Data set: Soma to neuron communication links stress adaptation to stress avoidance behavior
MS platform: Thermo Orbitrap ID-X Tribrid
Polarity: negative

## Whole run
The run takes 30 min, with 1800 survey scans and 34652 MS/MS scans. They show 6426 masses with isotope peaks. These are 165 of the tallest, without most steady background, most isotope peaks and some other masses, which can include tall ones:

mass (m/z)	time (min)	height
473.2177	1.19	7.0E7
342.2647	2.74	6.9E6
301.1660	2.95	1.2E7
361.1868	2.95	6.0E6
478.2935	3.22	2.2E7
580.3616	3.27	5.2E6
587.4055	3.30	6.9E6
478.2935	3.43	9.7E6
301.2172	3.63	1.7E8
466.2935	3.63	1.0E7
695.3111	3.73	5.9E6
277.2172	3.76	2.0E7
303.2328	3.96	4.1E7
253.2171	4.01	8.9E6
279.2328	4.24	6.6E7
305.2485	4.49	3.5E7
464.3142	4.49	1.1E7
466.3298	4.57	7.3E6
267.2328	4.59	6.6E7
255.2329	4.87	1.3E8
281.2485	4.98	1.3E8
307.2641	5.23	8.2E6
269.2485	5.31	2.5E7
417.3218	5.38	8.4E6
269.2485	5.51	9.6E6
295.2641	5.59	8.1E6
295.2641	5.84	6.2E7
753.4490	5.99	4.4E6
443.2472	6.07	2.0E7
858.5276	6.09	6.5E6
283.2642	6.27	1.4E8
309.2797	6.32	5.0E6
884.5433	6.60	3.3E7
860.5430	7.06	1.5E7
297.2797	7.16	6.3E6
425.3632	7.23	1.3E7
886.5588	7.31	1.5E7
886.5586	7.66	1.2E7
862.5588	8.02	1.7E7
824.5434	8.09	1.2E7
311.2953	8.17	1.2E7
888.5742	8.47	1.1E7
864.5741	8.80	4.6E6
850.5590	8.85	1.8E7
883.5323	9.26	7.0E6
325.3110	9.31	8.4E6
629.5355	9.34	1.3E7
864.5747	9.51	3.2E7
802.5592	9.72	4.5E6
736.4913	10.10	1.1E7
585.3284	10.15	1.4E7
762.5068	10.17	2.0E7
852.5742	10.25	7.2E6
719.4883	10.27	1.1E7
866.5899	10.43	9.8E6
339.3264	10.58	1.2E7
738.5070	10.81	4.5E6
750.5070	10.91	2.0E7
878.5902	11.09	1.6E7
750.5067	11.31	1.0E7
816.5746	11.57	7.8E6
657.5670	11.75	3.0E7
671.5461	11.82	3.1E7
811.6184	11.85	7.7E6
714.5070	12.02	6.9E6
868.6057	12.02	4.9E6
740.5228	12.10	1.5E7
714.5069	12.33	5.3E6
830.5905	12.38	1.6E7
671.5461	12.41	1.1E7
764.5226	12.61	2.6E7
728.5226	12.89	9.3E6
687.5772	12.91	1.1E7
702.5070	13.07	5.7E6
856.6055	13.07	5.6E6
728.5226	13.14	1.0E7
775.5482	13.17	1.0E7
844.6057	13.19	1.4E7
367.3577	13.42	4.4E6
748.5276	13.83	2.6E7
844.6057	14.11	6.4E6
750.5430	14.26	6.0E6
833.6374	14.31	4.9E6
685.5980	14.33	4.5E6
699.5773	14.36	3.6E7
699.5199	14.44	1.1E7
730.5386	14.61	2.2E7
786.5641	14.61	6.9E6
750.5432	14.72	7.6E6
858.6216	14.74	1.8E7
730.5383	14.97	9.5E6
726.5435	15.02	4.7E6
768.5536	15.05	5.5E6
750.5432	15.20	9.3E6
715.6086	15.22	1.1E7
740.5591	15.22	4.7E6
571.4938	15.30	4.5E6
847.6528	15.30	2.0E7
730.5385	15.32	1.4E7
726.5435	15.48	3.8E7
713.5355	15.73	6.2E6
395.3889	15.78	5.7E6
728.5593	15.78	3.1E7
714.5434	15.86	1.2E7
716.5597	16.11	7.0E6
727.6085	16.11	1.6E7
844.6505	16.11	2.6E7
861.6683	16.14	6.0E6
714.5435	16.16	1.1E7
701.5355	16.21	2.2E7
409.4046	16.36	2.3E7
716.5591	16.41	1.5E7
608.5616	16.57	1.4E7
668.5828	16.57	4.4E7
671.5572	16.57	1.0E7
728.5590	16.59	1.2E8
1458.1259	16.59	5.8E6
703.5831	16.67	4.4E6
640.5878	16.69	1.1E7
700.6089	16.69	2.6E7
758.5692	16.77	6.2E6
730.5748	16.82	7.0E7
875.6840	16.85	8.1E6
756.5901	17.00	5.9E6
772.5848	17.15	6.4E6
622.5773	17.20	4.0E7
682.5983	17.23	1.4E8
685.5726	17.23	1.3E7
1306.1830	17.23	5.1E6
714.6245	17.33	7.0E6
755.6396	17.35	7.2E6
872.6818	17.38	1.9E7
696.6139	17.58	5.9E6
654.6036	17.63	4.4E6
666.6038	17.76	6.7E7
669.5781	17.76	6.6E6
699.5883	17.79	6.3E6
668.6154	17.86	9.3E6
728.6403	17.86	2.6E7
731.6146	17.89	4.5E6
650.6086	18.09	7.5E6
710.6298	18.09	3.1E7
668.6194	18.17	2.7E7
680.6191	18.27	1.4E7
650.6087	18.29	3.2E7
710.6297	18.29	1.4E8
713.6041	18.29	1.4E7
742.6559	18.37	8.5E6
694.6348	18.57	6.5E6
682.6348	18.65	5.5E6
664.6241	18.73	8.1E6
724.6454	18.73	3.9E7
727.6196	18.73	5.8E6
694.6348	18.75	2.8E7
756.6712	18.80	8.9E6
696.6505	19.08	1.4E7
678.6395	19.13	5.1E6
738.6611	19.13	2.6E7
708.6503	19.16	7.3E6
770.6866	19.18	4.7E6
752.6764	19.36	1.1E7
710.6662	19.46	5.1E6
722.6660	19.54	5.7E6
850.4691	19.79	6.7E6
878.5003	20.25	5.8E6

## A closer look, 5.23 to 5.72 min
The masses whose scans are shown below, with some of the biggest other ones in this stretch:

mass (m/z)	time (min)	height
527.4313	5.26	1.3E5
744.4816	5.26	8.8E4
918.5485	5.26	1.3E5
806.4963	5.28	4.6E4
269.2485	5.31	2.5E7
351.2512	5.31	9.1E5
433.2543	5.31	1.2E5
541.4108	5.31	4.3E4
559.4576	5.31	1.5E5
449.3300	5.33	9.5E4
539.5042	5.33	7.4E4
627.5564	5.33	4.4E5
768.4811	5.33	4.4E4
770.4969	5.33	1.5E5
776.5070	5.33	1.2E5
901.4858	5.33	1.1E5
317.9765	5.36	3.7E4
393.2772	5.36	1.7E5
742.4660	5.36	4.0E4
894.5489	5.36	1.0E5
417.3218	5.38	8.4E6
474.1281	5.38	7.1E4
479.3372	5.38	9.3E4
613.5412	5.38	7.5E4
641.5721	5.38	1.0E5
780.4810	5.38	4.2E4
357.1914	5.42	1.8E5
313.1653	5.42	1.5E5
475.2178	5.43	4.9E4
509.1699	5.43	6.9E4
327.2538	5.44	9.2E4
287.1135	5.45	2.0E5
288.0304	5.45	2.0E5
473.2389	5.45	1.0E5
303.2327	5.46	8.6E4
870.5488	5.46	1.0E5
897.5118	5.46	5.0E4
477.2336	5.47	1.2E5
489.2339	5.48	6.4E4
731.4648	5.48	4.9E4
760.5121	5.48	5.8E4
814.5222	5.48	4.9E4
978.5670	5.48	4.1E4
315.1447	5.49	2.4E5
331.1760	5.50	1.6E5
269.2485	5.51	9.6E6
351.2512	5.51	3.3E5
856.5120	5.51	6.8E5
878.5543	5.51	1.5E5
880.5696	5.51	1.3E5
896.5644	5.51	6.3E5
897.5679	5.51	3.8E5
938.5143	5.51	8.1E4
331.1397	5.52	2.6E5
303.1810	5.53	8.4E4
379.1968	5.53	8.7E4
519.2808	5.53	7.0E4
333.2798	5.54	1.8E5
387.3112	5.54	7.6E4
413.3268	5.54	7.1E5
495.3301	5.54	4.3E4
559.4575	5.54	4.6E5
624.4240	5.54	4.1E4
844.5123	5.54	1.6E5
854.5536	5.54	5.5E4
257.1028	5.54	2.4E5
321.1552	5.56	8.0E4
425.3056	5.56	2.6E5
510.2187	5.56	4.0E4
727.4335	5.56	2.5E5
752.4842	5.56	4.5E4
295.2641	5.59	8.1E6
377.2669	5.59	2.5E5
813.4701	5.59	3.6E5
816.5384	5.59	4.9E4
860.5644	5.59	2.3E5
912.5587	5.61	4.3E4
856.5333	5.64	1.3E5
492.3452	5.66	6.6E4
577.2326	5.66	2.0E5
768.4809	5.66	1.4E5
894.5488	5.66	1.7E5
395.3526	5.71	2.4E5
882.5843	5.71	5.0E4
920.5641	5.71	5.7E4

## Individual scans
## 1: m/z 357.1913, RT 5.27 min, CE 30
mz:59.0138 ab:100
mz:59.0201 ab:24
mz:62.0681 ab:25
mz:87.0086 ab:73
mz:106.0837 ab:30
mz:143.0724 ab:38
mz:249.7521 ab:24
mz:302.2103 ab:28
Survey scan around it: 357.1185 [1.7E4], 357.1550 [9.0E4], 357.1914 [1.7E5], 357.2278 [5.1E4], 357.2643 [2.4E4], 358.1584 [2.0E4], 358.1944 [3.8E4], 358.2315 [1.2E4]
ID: Composition C18H29O7-; not identified further. This scan alone may not settle the call. The spectrum may be mixed.
Peak formulas, by exact mass: 87.0086 C3H3O3-; 59.0138 C2H3O2-

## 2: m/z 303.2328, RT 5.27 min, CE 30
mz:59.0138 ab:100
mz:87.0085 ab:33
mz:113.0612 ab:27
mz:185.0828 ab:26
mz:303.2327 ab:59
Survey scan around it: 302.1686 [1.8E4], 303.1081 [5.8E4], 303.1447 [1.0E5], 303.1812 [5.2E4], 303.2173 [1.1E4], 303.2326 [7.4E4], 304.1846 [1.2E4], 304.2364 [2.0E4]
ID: Best ion formula, uncertain: C20H31O2-. This scan alone may not settle the call. The spectrum may be mixed.
Peak formulas, by exact mass: 303.2327 C20H31O2- (precursor); 113.0612 C6H9O2-; 59.0138 C2H3O2-

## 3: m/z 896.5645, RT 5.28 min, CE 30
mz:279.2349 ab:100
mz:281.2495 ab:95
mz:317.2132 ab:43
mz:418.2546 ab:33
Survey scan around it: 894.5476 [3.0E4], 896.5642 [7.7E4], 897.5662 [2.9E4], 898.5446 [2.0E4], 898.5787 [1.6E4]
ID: Best ion formula, uncertain: C48H83NO12P-.

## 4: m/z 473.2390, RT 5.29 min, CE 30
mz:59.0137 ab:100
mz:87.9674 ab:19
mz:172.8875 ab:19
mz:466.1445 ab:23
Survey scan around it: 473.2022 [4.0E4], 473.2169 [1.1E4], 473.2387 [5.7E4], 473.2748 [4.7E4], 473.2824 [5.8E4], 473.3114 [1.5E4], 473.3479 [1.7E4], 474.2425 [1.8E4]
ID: Best ion formula, uncertain: C23H37O10-. This scan alone may not settle the call. The spectrum may be mixed.
Peak formulas, by exact mass: 59.0137 C2H3O2-

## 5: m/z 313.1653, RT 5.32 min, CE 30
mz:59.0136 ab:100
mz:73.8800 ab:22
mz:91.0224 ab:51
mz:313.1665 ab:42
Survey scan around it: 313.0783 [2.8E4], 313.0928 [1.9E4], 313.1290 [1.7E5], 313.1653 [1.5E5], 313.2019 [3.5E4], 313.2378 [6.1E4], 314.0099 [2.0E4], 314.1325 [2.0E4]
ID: Best ion formula, uncertain: C16H25O6-. The spectrum may be mixed.
Peak formulas, by exact mass: 313.1665 C16H25O6- (precursor); 59.0136 C2H3O2-

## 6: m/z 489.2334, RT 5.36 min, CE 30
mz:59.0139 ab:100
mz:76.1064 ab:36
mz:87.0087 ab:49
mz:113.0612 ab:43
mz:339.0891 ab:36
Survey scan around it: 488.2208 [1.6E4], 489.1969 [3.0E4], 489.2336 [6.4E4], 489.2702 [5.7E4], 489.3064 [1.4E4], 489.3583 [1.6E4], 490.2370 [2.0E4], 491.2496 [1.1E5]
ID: Best ion formula, uncertain: C23H37O11-. The spectrum may be mixed.
Peak formulas, by exact mass: 113.0612 C6H9O2-; 87.0087 C3H3O3-; 59.0139 C2H3O2-

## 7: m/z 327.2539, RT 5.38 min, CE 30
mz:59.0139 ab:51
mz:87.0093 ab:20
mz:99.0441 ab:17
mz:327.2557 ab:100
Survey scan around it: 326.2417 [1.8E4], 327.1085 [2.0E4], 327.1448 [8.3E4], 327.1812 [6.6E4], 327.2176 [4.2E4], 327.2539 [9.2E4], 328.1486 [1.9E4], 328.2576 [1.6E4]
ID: Best ion formula, uncertain: C19H35O4-. The spectrum may be mixed.
Peak formulas, by exact mass: 327.2557 C19H35O4- (precursor); 99.0441 C5H7O2-; 87.0093 C3H3O3-; 59.0139 C2H3O2-

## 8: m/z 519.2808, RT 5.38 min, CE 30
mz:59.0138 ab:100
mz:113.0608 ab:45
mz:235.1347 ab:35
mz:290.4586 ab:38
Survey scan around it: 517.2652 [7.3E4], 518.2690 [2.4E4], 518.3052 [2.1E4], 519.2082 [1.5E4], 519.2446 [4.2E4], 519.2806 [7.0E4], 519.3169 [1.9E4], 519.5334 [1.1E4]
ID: Best ion formula, uncertain: C25H43O11-. Another ion of the same compound would help confirm this. The spectrum may be mixed.
Peak formulas, by exact mass: 235.1347 C14H19O3-; 113.0608 C6H9O2-; 59.0138 C2H3O2-

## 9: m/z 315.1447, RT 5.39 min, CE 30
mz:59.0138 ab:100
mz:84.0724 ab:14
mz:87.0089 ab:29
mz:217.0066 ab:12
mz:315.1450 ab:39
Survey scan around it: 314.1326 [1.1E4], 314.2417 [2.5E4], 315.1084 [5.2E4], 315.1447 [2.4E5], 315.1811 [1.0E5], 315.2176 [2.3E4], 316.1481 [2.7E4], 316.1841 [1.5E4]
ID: Composition C15H23O7-; not identified further. This scan alone may not settle the call.
Peak formulas, by exact mass: 315.1450 C15H23O7- (precursor); 87.0089 C3H3O3-; 59.0138 C2H3O2-

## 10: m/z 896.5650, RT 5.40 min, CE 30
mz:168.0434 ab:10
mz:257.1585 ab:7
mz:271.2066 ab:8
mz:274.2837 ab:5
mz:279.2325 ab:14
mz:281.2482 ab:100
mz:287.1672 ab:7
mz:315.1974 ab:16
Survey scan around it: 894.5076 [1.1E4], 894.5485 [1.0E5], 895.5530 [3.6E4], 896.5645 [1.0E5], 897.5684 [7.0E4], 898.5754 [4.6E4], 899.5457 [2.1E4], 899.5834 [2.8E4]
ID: Likely formula C46H80NO10P ([M+CH3COO]-, ion C48H83NO12P-). This scan alone may not settle the call.
Chance of each structure for C46H80NO10P [M+CH3COO]-: CCCCCCCCC=CCCCCCCCC(=O)OCC(COP(=O)([O-])OCC[N+](C)(C)C)OC(=O)CCCC=CCC1C=CC(=O)C1C=CC(O)CCCCC 0.10; CCCCCCC=CCCCCCCCCCC(=O)OC(COC(=O)CCCC=CCC1C=CC(=O)C1C=CC(O)CCCCC)COP(=O)([O-])OCC[N+](C)(C)C 0.05; not listed 0.85
Peak formulas, by exact mass: 315.1974 C20H27O3-; 281.2482 C18H33O2-; 279.2325 C18H31O2-; 271.2066 C19H27O-; 168.0434 C4H11NO4P-

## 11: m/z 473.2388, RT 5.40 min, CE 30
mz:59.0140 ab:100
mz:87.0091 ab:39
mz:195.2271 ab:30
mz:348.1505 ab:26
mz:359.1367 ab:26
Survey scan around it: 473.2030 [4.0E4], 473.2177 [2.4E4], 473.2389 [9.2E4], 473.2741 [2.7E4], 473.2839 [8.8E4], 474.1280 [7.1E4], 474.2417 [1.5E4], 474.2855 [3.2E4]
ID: Best ion formula, uncertain: C23H37O10-. This scan alone may not settle the call. The spectrum may be mixed.
Peak formulas, by exact mass: 87.0091 C3H3O3-; 59.0140 C2H3O2-

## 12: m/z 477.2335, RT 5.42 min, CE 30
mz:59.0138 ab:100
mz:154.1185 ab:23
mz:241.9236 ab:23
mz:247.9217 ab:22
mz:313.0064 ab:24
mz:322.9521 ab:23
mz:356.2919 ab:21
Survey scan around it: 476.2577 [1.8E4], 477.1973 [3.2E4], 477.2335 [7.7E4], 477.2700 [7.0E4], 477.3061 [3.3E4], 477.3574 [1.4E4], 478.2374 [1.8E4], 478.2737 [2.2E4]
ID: Best ion formula, uncertain: C22H37O11-. This scan alone may not settle the call. Some main peaks are unassigned, so the spectrum may be mixed. The spectrum may be mixed.

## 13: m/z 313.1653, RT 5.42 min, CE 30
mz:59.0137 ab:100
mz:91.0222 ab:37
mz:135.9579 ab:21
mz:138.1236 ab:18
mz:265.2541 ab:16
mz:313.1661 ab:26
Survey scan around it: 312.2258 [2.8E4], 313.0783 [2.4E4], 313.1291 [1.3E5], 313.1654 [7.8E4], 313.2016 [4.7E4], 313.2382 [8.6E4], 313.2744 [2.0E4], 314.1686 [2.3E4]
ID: Best ion formula, uncertain: C16H25O6-. This scan alone may not settle the call. The spectrum may be mixed.
Peak formulas, by exact mass: 313.1661 C16H25O6- (precursor); 59.0137 C2H3O2-

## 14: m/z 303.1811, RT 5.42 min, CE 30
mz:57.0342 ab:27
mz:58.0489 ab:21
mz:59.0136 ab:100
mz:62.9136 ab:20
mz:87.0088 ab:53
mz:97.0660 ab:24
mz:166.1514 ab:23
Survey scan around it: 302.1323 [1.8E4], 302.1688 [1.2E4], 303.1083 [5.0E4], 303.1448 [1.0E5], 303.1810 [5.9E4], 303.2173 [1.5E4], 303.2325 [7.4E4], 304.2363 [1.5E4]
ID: Composition C15H27O6-; not identified further.
Peak formulas, by exact mass: 97.0660 C6H9O-; 87.0088 C3H3O3-; 59.0136 C2H3O2-; 57.0342 C3H5O-

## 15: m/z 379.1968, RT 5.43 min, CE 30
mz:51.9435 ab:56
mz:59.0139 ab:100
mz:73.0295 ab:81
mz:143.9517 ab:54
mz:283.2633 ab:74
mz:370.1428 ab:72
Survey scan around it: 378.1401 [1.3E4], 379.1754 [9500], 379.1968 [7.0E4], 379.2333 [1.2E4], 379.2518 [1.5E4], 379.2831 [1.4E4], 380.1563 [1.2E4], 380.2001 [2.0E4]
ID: Best ion formula, uncertain: C17H31O9-. This scan alone may not settle the call. Some main peaks are unassigned, so the spectrum may be mixed.

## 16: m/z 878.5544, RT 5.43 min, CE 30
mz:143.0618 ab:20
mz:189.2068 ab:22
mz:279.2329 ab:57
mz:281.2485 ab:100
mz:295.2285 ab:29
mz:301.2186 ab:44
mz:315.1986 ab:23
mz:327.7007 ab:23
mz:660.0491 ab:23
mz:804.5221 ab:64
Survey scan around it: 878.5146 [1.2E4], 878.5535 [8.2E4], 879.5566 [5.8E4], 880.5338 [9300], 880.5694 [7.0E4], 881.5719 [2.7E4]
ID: Likely formula C46H78NO9P ([M+CH3COO]-, ion C48H81NO11P-).
Peak formulas, by exact mass: 315.1986 C23H25N-•; 295.2285 C18H31O3-; 281.2485 C18H33O2-; 279.2329 C18H31O2-

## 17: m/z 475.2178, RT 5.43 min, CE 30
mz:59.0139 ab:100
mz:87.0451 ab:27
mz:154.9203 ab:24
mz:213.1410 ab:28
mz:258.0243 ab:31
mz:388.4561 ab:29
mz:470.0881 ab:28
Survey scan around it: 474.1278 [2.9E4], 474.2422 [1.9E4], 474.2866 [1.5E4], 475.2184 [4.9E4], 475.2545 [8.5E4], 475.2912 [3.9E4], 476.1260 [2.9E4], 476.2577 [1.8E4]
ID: Best ion formula, uncertain: C22H35O11-. Another ion of the same compound would help confirm this. The spectrum may be mixed.

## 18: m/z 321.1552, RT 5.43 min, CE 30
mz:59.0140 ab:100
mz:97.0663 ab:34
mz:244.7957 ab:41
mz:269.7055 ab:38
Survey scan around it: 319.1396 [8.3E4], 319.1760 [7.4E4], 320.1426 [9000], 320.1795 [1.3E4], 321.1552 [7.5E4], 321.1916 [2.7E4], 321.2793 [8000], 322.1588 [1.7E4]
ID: Best ion formula, uncertain: C14H25O8-.
Peak formulas, by exact mass: 97.0663 C6H9O-; 59.0140 C2H3O2-

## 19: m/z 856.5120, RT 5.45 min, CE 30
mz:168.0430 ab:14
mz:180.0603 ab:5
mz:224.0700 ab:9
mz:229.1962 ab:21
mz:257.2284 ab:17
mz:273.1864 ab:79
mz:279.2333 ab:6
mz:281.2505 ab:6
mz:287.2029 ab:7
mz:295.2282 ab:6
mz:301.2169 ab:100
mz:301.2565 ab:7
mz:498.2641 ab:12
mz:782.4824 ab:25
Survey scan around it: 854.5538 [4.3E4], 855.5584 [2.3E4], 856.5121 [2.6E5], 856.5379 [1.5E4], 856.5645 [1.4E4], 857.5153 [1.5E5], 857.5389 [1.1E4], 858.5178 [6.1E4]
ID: Tentatively the lipid PC 38:10 (C46H72NO8P, [M+CH3COO]-).
Peak formulas, by exact mass: 301.2169 C20H29O2-; 295.2282 C18H31O3-; 279.2333 C18H31O2-; 273.1864 C18H25O2-; 229.1962 C17H25-; 224.0700 C7H15NO5P-; 168.0430 C4H11NO4P-

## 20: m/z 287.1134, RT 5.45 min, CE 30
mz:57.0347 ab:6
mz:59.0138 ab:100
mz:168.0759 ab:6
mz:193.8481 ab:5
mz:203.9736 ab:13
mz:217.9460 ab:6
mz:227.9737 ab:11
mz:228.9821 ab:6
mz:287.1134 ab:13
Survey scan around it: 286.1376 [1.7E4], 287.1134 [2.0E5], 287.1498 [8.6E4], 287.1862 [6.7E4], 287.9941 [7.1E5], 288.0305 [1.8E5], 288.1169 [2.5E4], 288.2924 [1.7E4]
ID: Best ion formula, uncertain: C13H19O7-.
Peak formulas, by exact mass: 287.1134 C13H19O7- (precursor); 59.0138 C2H3O2-; 57.0347 C3H5O-

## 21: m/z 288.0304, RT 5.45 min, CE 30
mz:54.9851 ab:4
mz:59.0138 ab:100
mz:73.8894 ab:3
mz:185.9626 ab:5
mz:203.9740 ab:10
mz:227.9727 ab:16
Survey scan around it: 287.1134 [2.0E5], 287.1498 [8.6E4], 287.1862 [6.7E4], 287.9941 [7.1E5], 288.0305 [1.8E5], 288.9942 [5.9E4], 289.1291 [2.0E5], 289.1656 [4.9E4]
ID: Ranked ion formulas (unconfirmed): C11H12Cl2N3O2- 0.25. The spectrum may be mixed.

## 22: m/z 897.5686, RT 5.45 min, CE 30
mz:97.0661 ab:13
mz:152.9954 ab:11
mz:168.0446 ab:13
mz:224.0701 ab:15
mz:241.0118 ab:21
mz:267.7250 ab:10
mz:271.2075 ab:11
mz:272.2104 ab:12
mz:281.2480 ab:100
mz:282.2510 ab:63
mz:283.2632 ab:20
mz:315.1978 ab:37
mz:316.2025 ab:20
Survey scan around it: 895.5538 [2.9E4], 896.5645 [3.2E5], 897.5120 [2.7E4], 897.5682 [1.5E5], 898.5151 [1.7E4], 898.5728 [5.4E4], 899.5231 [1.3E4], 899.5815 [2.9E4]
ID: Likely formula C46H80NO10P ([M+CH3COO]-, ion C48H83NO12P-). What was isolated is the M+1 isotope of that ion.

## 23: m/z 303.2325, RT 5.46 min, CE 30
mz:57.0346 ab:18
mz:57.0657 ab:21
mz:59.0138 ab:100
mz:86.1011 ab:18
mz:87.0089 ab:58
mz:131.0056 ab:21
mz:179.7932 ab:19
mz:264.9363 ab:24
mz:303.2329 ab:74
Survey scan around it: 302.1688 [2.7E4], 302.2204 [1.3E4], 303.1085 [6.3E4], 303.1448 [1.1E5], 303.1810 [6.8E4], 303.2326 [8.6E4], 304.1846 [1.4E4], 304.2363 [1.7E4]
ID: Best ion formula, uncertain: C20H31O2-. The spectrum may be mixed.

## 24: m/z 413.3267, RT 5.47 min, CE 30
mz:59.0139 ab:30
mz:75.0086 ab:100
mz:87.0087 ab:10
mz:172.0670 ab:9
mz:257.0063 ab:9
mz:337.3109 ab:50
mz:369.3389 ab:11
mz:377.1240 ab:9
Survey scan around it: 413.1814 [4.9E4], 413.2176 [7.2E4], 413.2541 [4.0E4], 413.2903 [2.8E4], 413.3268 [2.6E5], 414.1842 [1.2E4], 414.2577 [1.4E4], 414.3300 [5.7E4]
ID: Best ion formula, uncertain: C24H45O5-.
Peak formulas, by exact mass: 337.3109 C22H41O2- (C2H4O3 lost); 87.0087 C3H3O3-; 75.0086 C2H3O3-; 59.0139 C2H3O2-

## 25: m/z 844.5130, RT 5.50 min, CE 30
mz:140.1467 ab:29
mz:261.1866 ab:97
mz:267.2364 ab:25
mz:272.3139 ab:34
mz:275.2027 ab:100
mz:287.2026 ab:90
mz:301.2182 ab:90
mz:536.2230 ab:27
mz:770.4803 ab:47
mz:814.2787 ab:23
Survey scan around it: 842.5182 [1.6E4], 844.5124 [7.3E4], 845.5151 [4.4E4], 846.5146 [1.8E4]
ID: Lipid: PC 37:9 (C45H72NO8P, [M+CH3COO]-).
Peak formulas, by exact mass: 261.1866 C17H25O2-

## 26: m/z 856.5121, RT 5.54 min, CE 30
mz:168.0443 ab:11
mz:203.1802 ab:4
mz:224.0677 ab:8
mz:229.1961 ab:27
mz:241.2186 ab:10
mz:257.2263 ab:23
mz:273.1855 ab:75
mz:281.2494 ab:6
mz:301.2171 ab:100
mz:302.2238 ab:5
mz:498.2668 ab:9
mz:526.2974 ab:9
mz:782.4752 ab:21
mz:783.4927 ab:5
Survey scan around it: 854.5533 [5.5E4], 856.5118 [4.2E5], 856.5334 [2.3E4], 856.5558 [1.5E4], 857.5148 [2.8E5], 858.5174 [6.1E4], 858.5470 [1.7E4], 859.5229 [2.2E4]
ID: Level 3: PC 18:5_20:5 | C46H72NO8P | [M+CH3COO]-. Double-bond positions are not determined.
Peak formulas, by exact mass: 782.4752 C45H69NO8P- (C3H6O2 lost); 301.2171 C20H29O2-; 281.2494 C18H33O2-; 273.1855 C18H25O2-; 229.1961 C17H25-; 203.1802 C15H23-

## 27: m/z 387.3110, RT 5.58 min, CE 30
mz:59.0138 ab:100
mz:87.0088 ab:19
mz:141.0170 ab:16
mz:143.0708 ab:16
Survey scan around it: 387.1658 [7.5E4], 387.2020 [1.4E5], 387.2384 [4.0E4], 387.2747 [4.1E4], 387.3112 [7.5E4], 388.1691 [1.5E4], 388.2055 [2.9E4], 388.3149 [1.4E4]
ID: Composition C22H43O5-; not identified further. Another ion of the same compound would help confirm this.
Peak formulas, by exact mass: 143.0708 C7H11O3-; 87.0088 C3H3O3-; 59.0138 C2H3O2-

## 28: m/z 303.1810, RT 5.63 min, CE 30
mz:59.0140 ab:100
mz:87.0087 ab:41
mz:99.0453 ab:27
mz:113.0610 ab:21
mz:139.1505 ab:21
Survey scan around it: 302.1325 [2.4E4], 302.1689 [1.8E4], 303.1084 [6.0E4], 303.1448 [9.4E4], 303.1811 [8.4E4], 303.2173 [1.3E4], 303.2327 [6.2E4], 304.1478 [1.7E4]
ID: Composition C15H27O6-; not identified further.
Peak formulas, by exact mass: 113.0610 C6H9O2-; 99.0453 C5H7O2-; 87.0087 C3H3O3-; 59.0140 C2H3O2-

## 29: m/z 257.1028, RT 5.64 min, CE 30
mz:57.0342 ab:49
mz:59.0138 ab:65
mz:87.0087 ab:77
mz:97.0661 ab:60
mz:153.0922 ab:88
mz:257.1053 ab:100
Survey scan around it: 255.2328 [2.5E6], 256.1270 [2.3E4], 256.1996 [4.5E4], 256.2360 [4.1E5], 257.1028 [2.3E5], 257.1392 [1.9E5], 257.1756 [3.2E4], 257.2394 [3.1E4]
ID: Composition C12H17O6-; not identified further.
Peak formulas, by exact mass: 257.1053 C12H17O6- (precursor); 153.0922 C9H13O2-; 97.0661 C6H9O-; 87.0087 C3H3O3-; 59.0138 C2H3O2-; 57.0342 C3H5O-

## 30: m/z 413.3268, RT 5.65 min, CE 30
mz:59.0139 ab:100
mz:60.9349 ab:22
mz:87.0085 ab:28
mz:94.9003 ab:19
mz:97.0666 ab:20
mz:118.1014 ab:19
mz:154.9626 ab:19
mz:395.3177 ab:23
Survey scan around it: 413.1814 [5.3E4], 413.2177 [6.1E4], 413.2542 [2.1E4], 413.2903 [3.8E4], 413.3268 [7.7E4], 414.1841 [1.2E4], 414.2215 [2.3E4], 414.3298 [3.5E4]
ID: Composition C24H45O5-; not identified further.
Peak formulas, by exact mass: 97.0666 C6H9O-; 87.0085 C3H3O3-; 59.0139 C2H3O2-

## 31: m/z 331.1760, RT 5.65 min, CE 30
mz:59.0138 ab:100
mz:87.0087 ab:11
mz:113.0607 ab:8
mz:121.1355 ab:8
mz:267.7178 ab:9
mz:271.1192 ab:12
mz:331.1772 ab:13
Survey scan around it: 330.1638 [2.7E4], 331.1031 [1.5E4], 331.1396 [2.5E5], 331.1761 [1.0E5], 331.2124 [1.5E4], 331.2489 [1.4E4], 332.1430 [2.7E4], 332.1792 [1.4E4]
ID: Composition C16H27O7-; not identified further.
Peak formulas, by exact mass: 331.1772 C16H27O7- (precursor); 271.1192 C13H19O6- (C3H8O lost); 113.0607 C6H9O2-; 87.0087 C3H3O3-; 59.0138 C2H3O2-

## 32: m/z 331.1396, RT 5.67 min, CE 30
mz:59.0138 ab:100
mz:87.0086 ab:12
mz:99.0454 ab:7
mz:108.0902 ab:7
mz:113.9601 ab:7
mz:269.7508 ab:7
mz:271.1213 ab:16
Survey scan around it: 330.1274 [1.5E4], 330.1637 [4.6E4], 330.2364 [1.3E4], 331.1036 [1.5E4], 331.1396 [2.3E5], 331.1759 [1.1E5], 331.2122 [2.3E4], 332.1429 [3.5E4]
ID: Composition C15H23O8-; not identified further.
Peak formulas, by exact mass: 99.0454 C5H7O2-; 87.0086 C3H3O3-; 59.0138 C2H3O2-

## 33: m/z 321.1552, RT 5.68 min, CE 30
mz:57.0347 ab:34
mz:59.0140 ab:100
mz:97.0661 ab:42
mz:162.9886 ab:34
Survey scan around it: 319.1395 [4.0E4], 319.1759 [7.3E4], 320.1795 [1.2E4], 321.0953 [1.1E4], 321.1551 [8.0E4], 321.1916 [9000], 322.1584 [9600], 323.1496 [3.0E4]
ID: Composition C14H25O8-; not identified further.
Peak formulas, by exact mass: 162.9886 C4H3O7-; 97.0661 C6H9O-; 59.0140 C2H3O2-; 57.0347 C3H5O-

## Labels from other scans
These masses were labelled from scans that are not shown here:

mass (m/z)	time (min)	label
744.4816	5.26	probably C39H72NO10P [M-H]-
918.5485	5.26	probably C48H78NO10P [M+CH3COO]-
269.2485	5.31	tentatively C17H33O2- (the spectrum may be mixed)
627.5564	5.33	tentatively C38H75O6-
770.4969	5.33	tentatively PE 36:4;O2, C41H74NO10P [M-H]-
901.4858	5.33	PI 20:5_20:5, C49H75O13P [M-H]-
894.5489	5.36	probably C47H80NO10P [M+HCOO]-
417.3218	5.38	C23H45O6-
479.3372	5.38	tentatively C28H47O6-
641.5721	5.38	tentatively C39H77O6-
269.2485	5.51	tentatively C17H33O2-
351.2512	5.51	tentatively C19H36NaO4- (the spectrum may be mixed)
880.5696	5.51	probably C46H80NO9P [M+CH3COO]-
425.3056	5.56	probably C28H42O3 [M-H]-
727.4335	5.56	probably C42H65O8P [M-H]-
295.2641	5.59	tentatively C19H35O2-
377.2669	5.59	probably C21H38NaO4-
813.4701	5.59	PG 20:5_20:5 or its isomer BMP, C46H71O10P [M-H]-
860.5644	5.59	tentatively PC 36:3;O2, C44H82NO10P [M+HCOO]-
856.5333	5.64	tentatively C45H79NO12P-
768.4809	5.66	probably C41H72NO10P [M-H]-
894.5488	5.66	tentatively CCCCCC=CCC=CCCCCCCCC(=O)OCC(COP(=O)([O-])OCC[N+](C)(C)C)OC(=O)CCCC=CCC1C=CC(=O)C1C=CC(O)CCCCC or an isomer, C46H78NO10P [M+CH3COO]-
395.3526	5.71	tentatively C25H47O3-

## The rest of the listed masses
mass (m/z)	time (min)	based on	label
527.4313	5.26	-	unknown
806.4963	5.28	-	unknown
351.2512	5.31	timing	probably [M-H+CH3COONa]- of the molecule that gives 269.2485 (tentatively C17H34O2)
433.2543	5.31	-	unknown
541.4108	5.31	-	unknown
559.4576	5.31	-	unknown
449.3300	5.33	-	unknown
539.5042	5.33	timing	probably [2M-H]- of the molecule that gives 269.2485 (tentatively C17H34O2)
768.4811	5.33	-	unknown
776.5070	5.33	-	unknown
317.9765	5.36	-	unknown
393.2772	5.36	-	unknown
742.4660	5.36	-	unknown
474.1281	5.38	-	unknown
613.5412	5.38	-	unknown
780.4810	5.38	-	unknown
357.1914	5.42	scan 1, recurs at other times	probably C18H29O7- (the spectrum may be mixed) (perhaps background, or a peak's tail)
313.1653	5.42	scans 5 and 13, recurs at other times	tentatively C16H25O6- (the spectrum may be mixed) (perhaps background, or a peak's tail)
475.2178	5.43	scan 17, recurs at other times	tentatively C22H35O11- (the spectrum may be mixed) (perhaps background, or a peak's tail)
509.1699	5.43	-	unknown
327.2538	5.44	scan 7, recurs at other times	tentatively C19H35O4- (the spectrum may be mixed) (perhaps background, or a peak's tail)
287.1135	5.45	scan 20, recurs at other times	tentatively C13H19O7- (perhaps background, or a peak's tail)
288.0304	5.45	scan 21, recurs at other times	unknown (perhaps background, or a peak's tail)
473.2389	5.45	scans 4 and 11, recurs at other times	tentatively C23H37O10- (the spectrum may be mixed) (perhaps background, or a peak's tail)
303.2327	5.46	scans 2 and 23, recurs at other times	tentatively C20H31O2- (the spectrum may be mixed) (perhaps background, or a peak's tail)
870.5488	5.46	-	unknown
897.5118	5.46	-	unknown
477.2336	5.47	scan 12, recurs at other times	tentatively C22H37O11- (the spectrum may be mixed) (perhaps background, or a peak's tail)
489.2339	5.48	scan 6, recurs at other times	tentatively C23H37O11- (the spectrum may be mixed) (perhaps background, or a peak's tail)
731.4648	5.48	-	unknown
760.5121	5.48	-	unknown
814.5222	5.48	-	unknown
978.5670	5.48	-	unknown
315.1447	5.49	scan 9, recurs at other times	probably C15H23O7- (perhaps background, or a peak's tail)
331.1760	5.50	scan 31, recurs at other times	C16H27O7- (perhaps background, or a peak's tail)
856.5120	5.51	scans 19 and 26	PC 18:5_20:5, C46H72NO8P [M+CH3COO]-
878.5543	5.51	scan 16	probably C46H78NO9P [M+CH3COO]-
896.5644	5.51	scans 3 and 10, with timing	probably C46H80NO10P [M+CH3COO]-, though it may just be [M-H+CH3COONa]- of the molecule that gives 860.5644 (tentatively PC 36:3;O2)
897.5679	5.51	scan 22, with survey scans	probably an isotope peak of 896.5644
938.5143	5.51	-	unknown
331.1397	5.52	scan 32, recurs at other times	C15H23O8- (perhaps background, or a peak's tail)
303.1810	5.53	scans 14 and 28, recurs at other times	C15H27O6- (perhaps background, or a peak's tail)
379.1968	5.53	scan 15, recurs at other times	tentatively C17H31O9- (the spectrum may be mixed) (perhaps background, or a peak's tail)
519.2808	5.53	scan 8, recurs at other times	tentatively C25H43O11- (the spectrum may be mixed) (perhaps background, or a peak's tail)
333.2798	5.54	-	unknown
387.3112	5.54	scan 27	probably C22H43O5-
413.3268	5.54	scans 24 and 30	tentatively C24H45O5-
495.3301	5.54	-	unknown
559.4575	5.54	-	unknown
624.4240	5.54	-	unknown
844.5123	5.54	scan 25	PC 37:9, C45H72NO8P [M+CH3COO]-
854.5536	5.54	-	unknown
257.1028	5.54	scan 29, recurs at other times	C12H17O6- (perhaps background, or a peak's tail)
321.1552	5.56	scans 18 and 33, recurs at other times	tentatively C14H25O8- (perhaps background, or a peak's tail)
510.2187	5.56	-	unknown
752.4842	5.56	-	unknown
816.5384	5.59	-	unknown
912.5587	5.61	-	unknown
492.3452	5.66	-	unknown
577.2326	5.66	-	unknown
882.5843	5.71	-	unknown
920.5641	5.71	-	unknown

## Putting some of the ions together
- At 5.31 min, 3 masses probably come from one molecule, C17H34O2: 269.2485 [M-H]-, 351.2512 [M-H+CH3COONa]- and 539.5042 [2M-H]-.